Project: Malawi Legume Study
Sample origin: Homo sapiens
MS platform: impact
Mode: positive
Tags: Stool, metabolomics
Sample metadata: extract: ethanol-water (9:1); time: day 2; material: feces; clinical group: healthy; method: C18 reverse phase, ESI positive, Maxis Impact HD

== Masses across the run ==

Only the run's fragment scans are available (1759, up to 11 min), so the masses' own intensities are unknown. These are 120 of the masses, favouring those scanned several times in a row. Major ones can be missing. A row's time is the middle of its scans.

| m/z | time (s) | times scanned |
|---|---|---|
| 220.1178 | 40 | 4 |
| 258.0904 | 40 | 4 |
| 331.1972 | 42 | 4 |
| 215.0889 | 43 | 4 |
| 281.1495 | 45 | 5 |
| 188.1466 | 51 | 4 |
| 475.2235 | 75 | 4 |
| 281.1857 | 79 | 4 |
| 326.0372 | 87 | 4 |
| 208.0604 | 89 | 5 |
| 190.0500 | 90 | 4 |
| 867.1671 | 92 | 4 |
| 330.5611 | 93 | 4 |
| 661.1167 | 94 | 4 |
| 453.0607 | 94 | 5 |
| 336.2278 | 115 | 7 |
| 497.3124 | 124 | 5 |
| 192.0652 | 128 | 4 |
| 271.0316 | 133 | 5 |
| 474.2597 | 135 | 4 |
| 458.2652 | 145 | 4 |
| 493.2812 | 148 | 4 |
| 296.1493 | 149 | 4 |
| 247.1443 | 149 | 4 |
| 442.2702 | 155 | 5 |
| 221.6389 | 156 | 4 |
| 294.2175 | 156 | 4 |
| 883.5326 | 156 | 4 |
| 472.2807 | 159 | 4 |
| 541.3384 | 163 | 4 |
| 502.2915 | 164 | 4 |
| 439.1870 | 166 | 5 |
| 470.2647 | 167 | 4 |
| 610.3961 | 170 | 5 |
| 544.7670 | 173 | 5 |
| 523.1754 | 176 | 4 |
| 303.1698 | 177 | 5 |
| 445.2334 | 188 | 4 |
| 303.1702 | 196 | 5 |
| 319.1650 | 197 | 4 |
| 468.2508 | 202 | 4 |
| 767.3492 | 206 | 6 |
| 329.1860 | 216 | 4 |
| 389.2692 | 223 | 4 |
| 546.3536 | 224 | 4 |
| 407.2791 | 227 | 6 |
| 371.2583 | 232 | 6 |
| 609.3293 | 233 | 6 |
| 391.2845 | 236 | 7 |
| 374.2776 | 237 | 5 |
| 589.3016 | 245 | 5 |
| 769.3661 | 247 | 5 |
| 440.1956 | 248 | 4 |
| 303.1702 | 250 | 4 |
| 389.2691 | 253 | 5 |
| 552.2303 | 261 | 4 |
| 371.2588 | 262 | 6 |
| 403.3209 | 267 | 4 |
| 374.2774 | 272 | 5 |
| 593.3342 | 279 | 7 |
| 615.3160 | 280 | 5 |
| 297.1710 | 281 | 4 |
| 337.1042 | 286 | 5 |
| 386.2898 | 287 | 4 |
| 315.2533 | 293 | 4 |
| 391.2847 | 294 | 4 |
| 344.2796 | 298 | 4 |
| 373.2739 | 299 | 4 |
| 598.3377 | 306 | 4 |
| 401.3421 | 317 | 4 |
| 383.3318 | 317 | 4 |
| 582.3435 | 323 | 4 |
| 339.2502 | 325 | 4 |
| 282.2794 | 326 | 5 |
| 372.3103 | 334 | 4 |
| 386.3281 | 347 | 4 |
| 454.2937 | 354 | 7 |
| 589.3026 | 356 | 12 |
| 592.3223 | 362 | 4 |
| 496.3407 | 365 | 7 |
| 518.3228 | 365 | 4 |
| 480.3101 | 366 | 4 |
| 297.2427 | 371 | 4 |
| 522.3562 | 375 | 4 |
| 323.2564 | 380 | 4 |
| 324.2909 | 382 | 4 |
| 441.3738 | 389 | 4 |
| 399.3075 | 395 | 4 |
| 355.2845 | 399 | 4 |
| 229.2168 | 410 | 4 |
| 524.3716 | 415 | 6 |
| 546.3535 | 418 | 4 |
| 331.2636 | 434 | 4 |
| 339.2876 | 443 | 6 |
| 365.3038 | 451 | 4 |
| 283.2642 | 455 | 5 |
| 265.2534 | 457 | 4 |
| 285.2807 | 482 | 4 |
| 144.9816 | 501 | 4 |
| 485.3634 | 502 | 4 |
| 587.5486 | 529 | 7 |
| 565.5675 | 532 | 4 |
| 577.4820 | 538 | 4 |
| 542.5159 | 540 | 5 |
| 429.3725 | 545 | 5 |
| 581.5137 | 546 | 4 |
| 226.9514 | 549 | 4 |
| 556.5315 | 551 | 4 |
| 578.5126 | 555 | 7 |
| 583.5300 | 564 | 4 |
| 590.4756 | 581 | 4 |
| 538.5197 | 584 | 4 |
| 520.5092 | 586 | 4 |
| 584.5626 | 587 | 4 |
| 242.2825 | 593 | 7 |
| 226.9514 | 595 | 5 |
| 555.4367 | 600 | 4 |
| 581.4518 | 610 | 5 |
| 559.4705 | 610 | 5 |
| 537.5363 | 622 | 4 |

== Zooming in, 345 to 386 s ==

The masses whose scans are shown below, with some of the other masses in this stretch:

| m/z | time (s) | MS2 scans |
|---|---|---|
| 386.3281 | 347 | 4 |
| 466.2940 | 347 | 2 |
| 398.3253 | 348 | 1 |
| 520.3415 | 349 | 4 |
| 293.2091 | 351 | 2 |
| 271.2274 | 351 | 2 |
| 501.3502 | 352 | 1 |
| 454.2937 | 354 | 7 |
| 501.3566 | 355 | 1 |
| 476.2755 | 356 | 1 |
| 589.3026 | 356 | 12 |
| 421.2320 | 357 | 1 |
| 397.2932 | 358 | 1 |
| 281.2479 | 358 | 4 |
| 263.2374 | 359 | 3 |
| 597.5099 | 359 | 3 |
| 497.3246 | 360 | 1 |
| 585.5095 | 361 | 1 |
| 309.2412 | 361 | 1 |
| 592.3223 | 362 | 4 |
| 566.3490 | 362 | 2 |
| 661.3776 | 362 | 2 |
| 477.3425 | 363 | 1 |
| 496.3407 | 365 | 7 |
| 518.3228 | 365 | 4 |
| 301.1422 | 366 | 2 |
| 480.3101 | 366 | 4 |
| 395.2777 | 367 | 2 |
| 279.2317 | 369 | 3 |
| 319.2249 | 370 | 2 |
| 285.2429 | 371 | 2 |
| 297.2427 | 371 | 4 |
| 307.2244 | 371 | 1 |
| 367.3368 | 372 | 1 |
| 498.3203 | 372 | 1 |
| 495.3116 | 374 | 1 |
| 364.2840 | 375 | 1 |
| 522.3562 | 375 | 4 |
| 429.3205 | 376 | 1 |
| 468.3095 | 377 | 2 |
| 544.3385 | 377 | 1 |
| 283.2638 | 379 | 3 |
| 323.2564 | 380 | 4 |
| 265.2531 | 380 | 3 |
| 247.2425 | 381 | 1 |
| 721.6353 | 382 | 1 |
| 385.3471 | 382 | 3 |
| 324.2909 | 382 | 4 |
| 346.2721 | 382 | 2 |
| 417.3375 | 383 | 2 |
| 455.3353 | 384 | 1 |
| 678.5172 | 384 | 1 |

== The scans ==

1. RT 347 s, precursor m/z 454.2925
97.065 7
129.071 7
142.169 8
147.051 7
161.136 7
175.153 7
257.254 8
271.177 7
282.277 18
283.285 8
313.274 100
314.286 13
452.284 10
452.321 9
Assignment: [M+H]+ of LPE 16:0, C21H44NO7P (rule-based lipid annotation).
Fragment ions: 313.274 C19H37O3+ loss of C2H8NO4P; 282.277 C18H36NO+ loss of C3H9O6P; 97.065 C6H9O+

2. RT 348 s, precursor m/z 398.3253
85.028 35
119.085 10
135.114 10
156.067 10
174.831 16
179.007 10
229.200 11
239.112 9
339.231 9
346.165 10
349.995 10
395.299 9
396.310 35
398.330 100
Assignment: By mass alone: 119.085 C9H11+, 85.028 C4H5O2+. No confident formula. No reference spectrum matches.

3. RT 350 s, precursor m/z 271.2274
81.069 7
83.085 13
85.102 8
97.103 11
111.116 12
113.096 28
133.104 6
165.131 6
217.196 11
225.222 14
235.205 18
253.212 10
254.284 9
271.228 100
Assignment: Composition C16H31O3+; not identified further. This scan alone may not settle the call.

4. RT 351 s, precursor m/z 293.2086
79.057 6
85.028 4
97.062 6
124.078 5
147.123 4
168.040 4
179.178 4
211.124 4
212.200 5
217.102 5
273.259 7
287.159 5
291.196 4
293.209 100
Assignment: Tentative composition C16H30NaO3+. This ion alone may not settle the call.

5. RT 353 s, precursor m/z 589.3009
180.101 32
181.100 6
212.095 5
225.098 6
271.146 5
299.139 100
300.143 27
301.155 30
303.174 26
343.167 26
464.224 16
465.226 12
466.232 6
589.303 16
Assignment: Tentatively C=CC1=C(C)C(Cc2[nH]c(Cc3[nH]c(C=C4NC(=O)C(C)=C4CC)c(C)c3CCC(=O)O)c(CCC(=O)O)c2C)NC1=O or a related isomer (C33H40N4O6, [M+H]+).
Fragment ions: 589.303 precursor; 465.226 C28H33O6+ loss of C5H8N4; 464.224 C31H30NO3+; 343.167 C19H23N2O4+; 303.174 C22H23O+; 301.155 C17H21N2O3+; 299.139 C17H19N2O3+; 225.098 C9H13N4O3+; 181.100 C14H13+

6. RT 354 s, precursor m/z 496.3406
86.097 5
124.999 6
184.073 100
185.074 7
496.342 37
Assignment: lysophosphatidylcholine; LPC 16:0; C24H50NO7P; [M+H]+.
Fragment ions: 496.342 precursor; 184.073 C5H15NO4P+; 86.097 C5H12N+

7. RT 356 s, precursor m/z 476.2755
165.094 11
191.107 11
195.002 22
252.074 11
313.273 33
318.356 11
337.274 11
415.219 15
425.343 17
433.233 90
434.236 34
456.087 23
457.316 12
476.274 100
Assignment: Appears at about the same time as scan 1, and the two masses fit one molecule, C21H44NO7P, as [M+H]+ there and [M+Na]+ here. Tentatively the lipid LPE 16:0 (C21H44NO7P, [M+Na]+).
Fragment ions: 476.274 precursor; 433.233 C19H39NaO7P+ loss of C2H5N; 313.273 C19H37O3+ loss of C2H7NNaO4P; 195.002 C3H9NaO6P+; 191.107 C12H15O2+

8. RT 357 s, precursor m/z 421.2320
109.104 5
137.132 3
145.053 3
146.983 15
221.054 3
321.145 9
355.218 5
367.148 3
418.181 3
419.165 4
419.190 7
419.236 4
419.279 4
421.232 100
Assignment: Tentative composition C18H39NaO7P+.

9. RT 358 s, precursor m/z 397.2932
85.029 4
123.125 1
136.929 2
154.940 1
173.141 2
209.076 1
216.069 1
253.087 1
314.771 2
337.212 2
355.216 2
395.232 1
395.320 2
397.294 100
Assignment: Composition C21H42NaO5+; not identified further. This ion alone may not settle the call.

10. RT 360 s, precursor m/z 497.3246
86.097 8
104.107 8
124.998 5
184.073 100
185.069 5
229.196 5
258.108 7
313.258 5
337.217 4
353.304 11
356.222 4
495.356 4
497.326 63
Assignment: By mass alone: 104.107 C5H14NO+, 86.097 C5H12N+. No confident formula. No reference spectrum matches.

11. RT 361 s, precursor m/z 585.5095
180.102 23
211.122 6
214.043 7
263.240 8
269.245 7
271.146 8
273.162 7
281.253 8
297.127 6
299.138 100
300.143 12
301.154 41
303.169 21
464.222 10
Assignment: Tentative composition C35H69O6+. This scan alone may not settle the call. Much of the strong signal is not assigned to this ion.

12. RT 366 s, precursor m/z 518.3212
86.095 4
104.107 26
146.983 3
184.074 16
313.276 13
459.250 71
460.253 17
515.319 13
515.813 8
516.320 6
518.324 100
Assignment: This mass peaks at the same time as that of scan 6, and together they fit one molecule, C24H50NO7P, as [M+H]+ there and [M+Na]+ here. Tentatively the lipid LPC 16:0 (C24H50NO7P, [M+Na]+).
Fragment ions: 459.250 C21H41NaO7P+ loss of C3H9N; 313.276 C22H35N+•; 146.983 C4H4O4P+; 104.107 C5H14NO+; 86.095 C5H12N+

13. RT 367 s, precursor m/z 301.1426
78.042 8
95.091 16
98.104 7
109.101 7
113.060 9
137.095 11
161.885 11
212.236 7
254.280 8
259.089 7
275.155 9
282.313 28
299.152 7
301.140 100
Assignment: Tentative composition C16H22NaO4+. This scan alone may not settle the call.

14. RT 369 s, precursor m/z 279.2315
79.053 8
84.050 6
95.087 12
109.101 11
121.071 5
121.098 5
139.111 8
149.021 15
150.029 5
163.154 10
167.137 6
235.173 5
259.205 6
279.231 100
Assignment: Tentative composition C18H31O2+.

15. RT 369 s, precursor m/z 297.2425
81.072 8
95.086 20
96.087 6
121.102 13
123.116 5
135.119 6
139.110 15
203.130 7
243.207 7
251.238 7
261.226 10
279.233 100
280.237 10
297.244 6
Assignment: Composition C18H33O3+; not identified further. This scan alone may not settle the call.
Fragment ions: 297.244 precursor; 279.233 C18H31O2+ loss of H2O; 251.238 C17H31O+ loss of CH2O2; 123.116 C9H15+ loss of C9H18O3; 95.086 C7H11+

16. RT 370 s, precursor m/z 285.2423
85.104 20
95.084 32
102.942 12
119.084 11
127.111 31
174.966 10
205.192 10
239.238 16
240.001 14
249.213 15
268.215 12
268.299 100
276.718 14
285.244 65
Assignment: Composition C17H33O3+; not identified further. Much of the strong signal is not assigned to this ion.

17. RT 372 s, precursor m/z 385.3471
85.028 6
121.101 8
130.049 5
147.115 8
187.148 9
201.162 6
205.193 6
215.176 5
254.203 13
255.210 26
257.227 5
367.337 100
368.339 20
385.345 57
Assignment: Composition C27H45O+; not identified further.
Fragment ions: 385.345 precursor; 367.337 C27H43+ loss of H2O; 257.227 C19H29+ loss of C8H16O; 255.210 C19H27+ loss of C8H18O; 254.203 C19H26+•; 187.148 C14H19+ loss of C13H26O; 121.101 C9H13+

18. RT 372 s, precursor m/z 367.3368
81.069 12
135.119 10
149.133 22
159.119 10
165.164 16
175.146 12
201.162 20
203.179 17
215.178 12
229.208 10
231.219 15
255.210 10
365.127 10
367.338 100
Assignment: Tentative composition C27H43+. This scan alone may not settle the call.

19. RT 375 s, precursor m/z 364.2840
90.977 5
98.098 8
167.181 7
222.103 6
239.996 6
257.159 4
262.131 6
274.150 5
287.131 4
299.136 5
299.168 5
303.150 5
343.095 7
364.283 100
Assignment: Tentative composition C20H39NNaO3+. This ion alone may not settle the call.

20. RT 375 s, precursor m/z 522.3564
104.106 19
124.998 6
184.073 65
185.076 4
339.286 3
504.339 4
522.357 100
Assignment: Level 3: LPC 18:1 | C26H52NO7P | [M+H]+.
Fragment ions: 522.357 precursor; 184.073 C5H15NO4P+; 104.106 C5H14NO+

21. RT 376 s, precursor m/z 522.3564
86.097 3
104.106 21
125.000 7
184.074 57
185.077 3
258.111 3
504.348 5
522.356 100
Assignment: lysophosphatidylcholine; LPC 18:1; C26H52NO7P; [M+H]+.
Fragment ions: 522.356 precursor; 504.348 C26H51NO6P+ loss of H2O; 184.074 C5H15NO4P+; 125.000 C2H6O4P+; 104.106 C5H14NO+; 86.097 C5H12N+

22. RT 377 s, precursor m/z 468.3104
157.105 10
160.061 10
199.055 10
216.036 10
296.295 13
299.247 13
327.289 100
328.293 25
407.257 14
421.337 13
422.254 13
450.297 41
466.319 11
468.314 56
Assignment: Lipid: LPE 17:0 (C22H46NO7P, [M+H]+).
Fragment ions: 450.297 C22H45NO6P+ loss of H2O; 407.257 C20H40O6P+ loss of C2H7NO; 327.289 C20H39O3+ loss of C2H8NO4P; 296.295 C19H38NO+ loss of C3H9O6P; 160.061 C6H10NO4+

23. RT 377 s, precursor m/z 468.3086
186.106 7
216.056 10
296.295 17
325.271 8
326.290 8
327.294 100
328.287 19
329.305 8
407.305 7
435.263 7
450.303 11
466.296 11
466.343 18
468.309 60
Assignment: Composition C22H47NO7P+; not identified further.

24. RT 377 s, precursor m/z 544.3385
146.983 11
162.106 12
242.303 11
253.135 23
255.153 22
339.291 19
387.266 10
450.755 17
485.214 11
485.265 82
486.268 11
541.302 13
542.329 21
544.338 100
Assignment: Elutes with scan 20, and together they fit one molecule, C26H52NO7P, as [M+H]+ there and [M+Na]+ here. The ion is then C26H52NNaO7P+.

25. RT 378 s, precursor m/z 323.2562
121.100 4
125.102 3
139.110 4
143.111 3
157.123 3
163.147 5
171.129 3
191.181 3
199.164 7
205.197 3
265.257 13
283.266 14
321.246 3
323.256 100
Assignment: Tentative composition C20H35O3+. This scan alone may not settle the call.

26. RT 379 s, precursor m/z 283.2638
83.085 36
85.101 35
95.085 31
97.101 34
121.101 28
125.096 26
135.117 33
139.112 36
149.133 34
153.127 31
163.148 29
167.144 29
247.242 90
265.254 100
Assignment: Composition C18H35O2+; not identified further.
Fragment ions: 265.254 C18H33O+ loss of H2O; 247.242 C18H31+ loss of 2 H2O; 167.144 C11H19O+ loss of C7H16O; 153.127 C10H17O+ loss of C8H18O; 149.133 C11H17+; 139.112 C9H15O+ loss of C9H20O; 135.117 C10H15+; 125.096 C8H13O+ loss of C10H22O; 121.101 C9H13+; 97.101 C7H13+ loss of C11H22O2; 95.085 C7H11+ loss of C11H24O2; 85.101 C6H13+ loss of C12H22O2; 83.085 C6H11+

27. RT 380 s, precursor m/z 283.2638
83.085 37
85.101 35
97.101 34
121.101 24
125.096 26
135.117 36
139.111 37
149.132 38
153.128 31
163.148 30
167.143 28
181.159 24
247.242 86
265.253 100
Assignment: Composition C18H35O2+; not identified further. May be an in-source fragment.
Fragment ions: 265.253 C18H33O+ loss of H2O; 247.242 C18H31+ loss of 2 H2O; 181.159 C12H21O+ loss of C6H14O; 167.143 C11H19O+ loss of C7H16O; 153.128 C10H17O+ loss of C8H18O; 149.132 C11H17+; 139.111 C9H15O+ loss of C9H20O; 135.117 C10H15+; 125.096 C8H13O+ loss of C10H22O; 121.101 C9H13+; 97.101 C7H13+ loss of C11H22O2; 85.101 C6H13+ loss of C12H22O2; 83.085 C6H11+

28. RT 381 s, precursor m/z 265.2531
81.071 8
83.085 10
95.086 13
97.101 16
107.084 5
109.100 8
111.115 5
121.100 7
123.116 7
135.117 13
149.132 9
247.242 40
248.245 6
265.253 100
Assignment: Composition C18H33O+; not identified further.
Fragment ions: 265.253 precursor; 247.242 C18H31+ loss of H2O; 149.132 C11H17+ loss of C7H16O; 135.117 C10H15+ loss of C8H18O; 123.116 C9H15+ loss of C9H18O; 109.100 C8H13+ loss of C10H20O; 107.084 C8H11+ loss of C10H22O; 97.101 C7H13+ loss of C11H20O; 95.086 C7H11+ loss of C11H22O; 83.085 C6H11+ loss of C12H22O; 81.071 C6H9+ loss of C12H24O

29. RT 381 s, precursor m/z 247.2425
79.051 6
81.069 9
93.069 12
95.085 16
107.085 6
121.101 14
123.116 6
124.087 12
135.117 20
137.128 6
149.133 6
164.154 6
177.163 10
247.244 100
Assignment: Composition C18H31+; not identified further.

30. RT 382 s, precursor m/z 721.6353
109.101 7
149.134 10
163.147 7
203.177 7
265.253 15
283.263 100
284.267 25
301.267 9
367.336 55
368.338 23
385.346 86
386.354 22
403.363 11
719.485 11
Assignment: Tentative composition C45H85O6+. This scan alone may not settle the call.
Fragment ions: 386.354 C27H46O+•; 385.346 C27H45O+; 367.336 C27H43+; 283.263 C18H35O2+; 265.253 C18H33O+; 163.147 C12H19+; 109.101 C8H13+

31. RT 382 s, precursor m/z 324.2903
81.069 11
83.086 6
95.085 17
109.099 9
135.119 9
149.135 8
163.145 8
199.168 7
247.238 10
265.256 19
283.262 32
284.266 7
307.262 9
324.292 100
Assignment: Composition C20H38NO2+; not identified further. This scan alone may not settle the call.

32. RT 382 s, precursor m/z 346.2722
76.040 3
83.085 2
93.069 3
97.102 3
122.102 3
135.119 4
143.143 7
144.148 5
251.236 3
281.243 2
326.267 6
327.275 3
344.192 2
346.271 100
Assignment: Tentative composition C22H36NO2+. This scan alone may not settle the call.

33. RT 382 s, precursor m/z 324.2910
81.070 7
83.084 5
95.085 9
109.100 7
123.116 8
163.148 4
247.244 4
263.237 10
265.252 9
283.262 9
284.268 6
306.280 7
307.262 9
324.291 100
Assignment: Composition C20H38NO2+; not identified further.
Fragment ions: 324.291 precursor; 307.262 C20H35O2+ loss of NH3; 306.280 C20H36NO+ loss of H2O; 283.262 C18H35O2+ loss of C2H3N; 265.252 C18H33O+ loss of C2H5NO; 263.237 C18H31O+ loss of C2H7NO; 163.148 C12H19+ loss of C8H19NO2; 109.100 C8H13+; 95.085 C7H11+; 81.070 C6H9+

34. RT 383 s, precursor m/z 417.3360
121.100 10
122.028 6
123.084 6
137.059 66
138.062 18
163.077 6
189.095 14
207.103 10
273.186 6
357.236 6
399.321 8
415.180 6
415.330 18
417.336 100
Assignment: Composition C27H45O3+; not identified further.
Fragment ions: 417.336 precursor; 273.186 C18H25O2+ loss of C9H20O; 207.103 C12H15O3+; 137.059 C8H9O2+; 121.100 C9H13+

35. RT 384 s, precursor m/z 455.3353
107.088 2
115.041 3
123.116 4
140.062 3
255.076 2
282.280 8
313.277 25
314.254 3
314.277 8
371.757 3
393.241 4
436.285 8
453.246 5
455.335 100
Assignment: Tentative composition C24H48NaO6+. This scan alone may not settle the call.

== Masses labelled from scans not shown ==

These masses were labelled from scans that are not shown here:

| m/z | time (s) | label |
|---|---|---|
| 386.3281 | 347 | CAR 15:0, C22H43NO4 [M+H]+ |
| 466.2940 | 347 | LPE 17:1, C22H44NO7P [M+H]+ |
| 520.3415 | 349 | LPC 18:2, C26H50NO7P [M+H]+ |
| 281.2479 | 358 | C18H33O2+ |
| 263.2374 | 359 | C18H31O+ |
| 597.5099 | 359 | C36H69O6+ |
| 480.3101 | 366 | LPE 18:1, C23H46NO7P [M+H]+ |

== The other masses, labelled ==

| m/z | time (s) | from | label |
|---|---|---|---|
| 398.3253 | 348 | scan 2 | unassigned |
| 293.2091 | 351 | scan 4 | tentatively C16H30NaO3+ |
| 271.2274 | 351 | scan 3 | probably C16H31O3+ |
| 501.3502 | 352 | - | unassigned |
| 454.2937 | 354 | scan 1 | LPE 16:0, C21H44NO7P [M+H]+ |
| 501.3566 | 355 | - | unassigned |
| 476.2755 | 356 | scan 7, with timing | probably [M+Na]+ of the molecule that gives 454.2937 (LPE 16:0) |
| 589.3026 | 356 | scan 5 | tentatively C=CC1=C(C)C(Cc2[nH]c(Cc3[nH]c(C=C4NC(=O)C(C)=C4CC)c(C)c3CCC(=O)O)c(CCC(=O)O)c2C)NC1=O or an isomer, C33H40N4O6 [M+H]+ |
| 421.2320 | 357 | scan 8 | tentatively C18H39NaO7P+ |
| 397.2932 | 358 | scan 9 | probably C21H42NaO5+ |
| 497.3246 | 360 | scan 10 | unassigned |
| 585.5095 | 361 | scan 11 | tentatively C35H69O6+ (the spectrum may be mixed) |
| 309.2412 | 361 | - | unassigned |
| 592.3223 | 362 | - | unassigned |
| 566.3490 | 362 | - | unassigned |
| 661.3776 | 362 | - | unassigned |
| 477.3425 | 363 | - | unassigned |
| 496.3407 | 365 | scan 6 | LPC 16:0, C24H50NO7P [M+H]+ |
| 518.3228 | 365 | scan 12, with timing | probably [M+Na]+ of the molecule that gives 496.3407 (LPC 16:0) |
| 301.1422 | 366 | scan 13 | tentatively C16H22NaO4+ |
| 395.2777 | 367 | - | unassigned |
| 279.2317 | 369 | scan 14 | tentatively C18H31O2+ |
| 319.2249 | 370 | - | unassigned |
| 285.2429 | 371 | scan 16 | probably C17H33O3+ (the spectrum may be mixed) |
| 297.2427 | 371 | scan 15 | probably C18H33O3+ |
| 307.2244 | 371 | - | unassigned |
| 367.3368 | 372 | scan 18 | tentatively C27H43+ |
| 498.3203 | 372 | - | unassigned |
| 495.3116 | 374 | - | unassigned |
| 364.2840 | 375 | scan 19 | tentatively C20H39NNaO3+ |
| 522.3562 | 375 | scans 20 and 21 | LPC 18:1, C26H52NO7P [M+H]+ |
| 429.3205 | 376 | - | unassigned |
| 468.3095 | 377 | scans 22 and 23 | LPE 17:0, C22H46NO7P [M+H]+ |
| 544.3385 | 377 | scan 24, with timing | probably [M+Na]+ of the molecule that gives 522.3562 (LPC 18:1) |
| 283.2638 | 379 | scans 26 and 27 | C18H35O2+ |
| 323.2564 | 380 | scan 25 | tentatively C20H35O3+ |
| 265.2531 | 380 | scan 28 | C18H33O+ |
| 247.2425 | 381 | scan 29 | probably C18H31+ |
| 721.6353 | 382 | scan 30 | tentatively C45H85O6+ |
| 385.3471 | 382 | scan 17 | C27H45O+ |
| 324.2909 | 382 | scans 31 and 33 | probably C20H38NO2+ |
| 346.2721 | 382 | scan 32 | tentatively C22H36NO2+ |
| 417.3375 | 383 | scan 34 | C27H45O3+ |
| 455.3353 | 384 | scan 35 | tentatively C24H48NaO6+ |
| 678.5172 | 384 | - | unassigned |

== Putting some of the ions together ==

- At 354 s, 2 masses probably come from one molecule, LPE 16:0 (C21H44NO7P): 454.2937 [M+H]+ and 476.2755 [M+Na]+.
- At 365 s, 2 masses probably come from one molecule, LPC 16:0 (C24H50NO7P): 496.3407 [M+H]+ and 518.3228 [M+Na]+.
- At 375 s, 2 masses probably come from one molecule, LPC 18:1 (C26H52NO7P): 522.3562 [M+H]+ and 544.3385 [M+Na]+.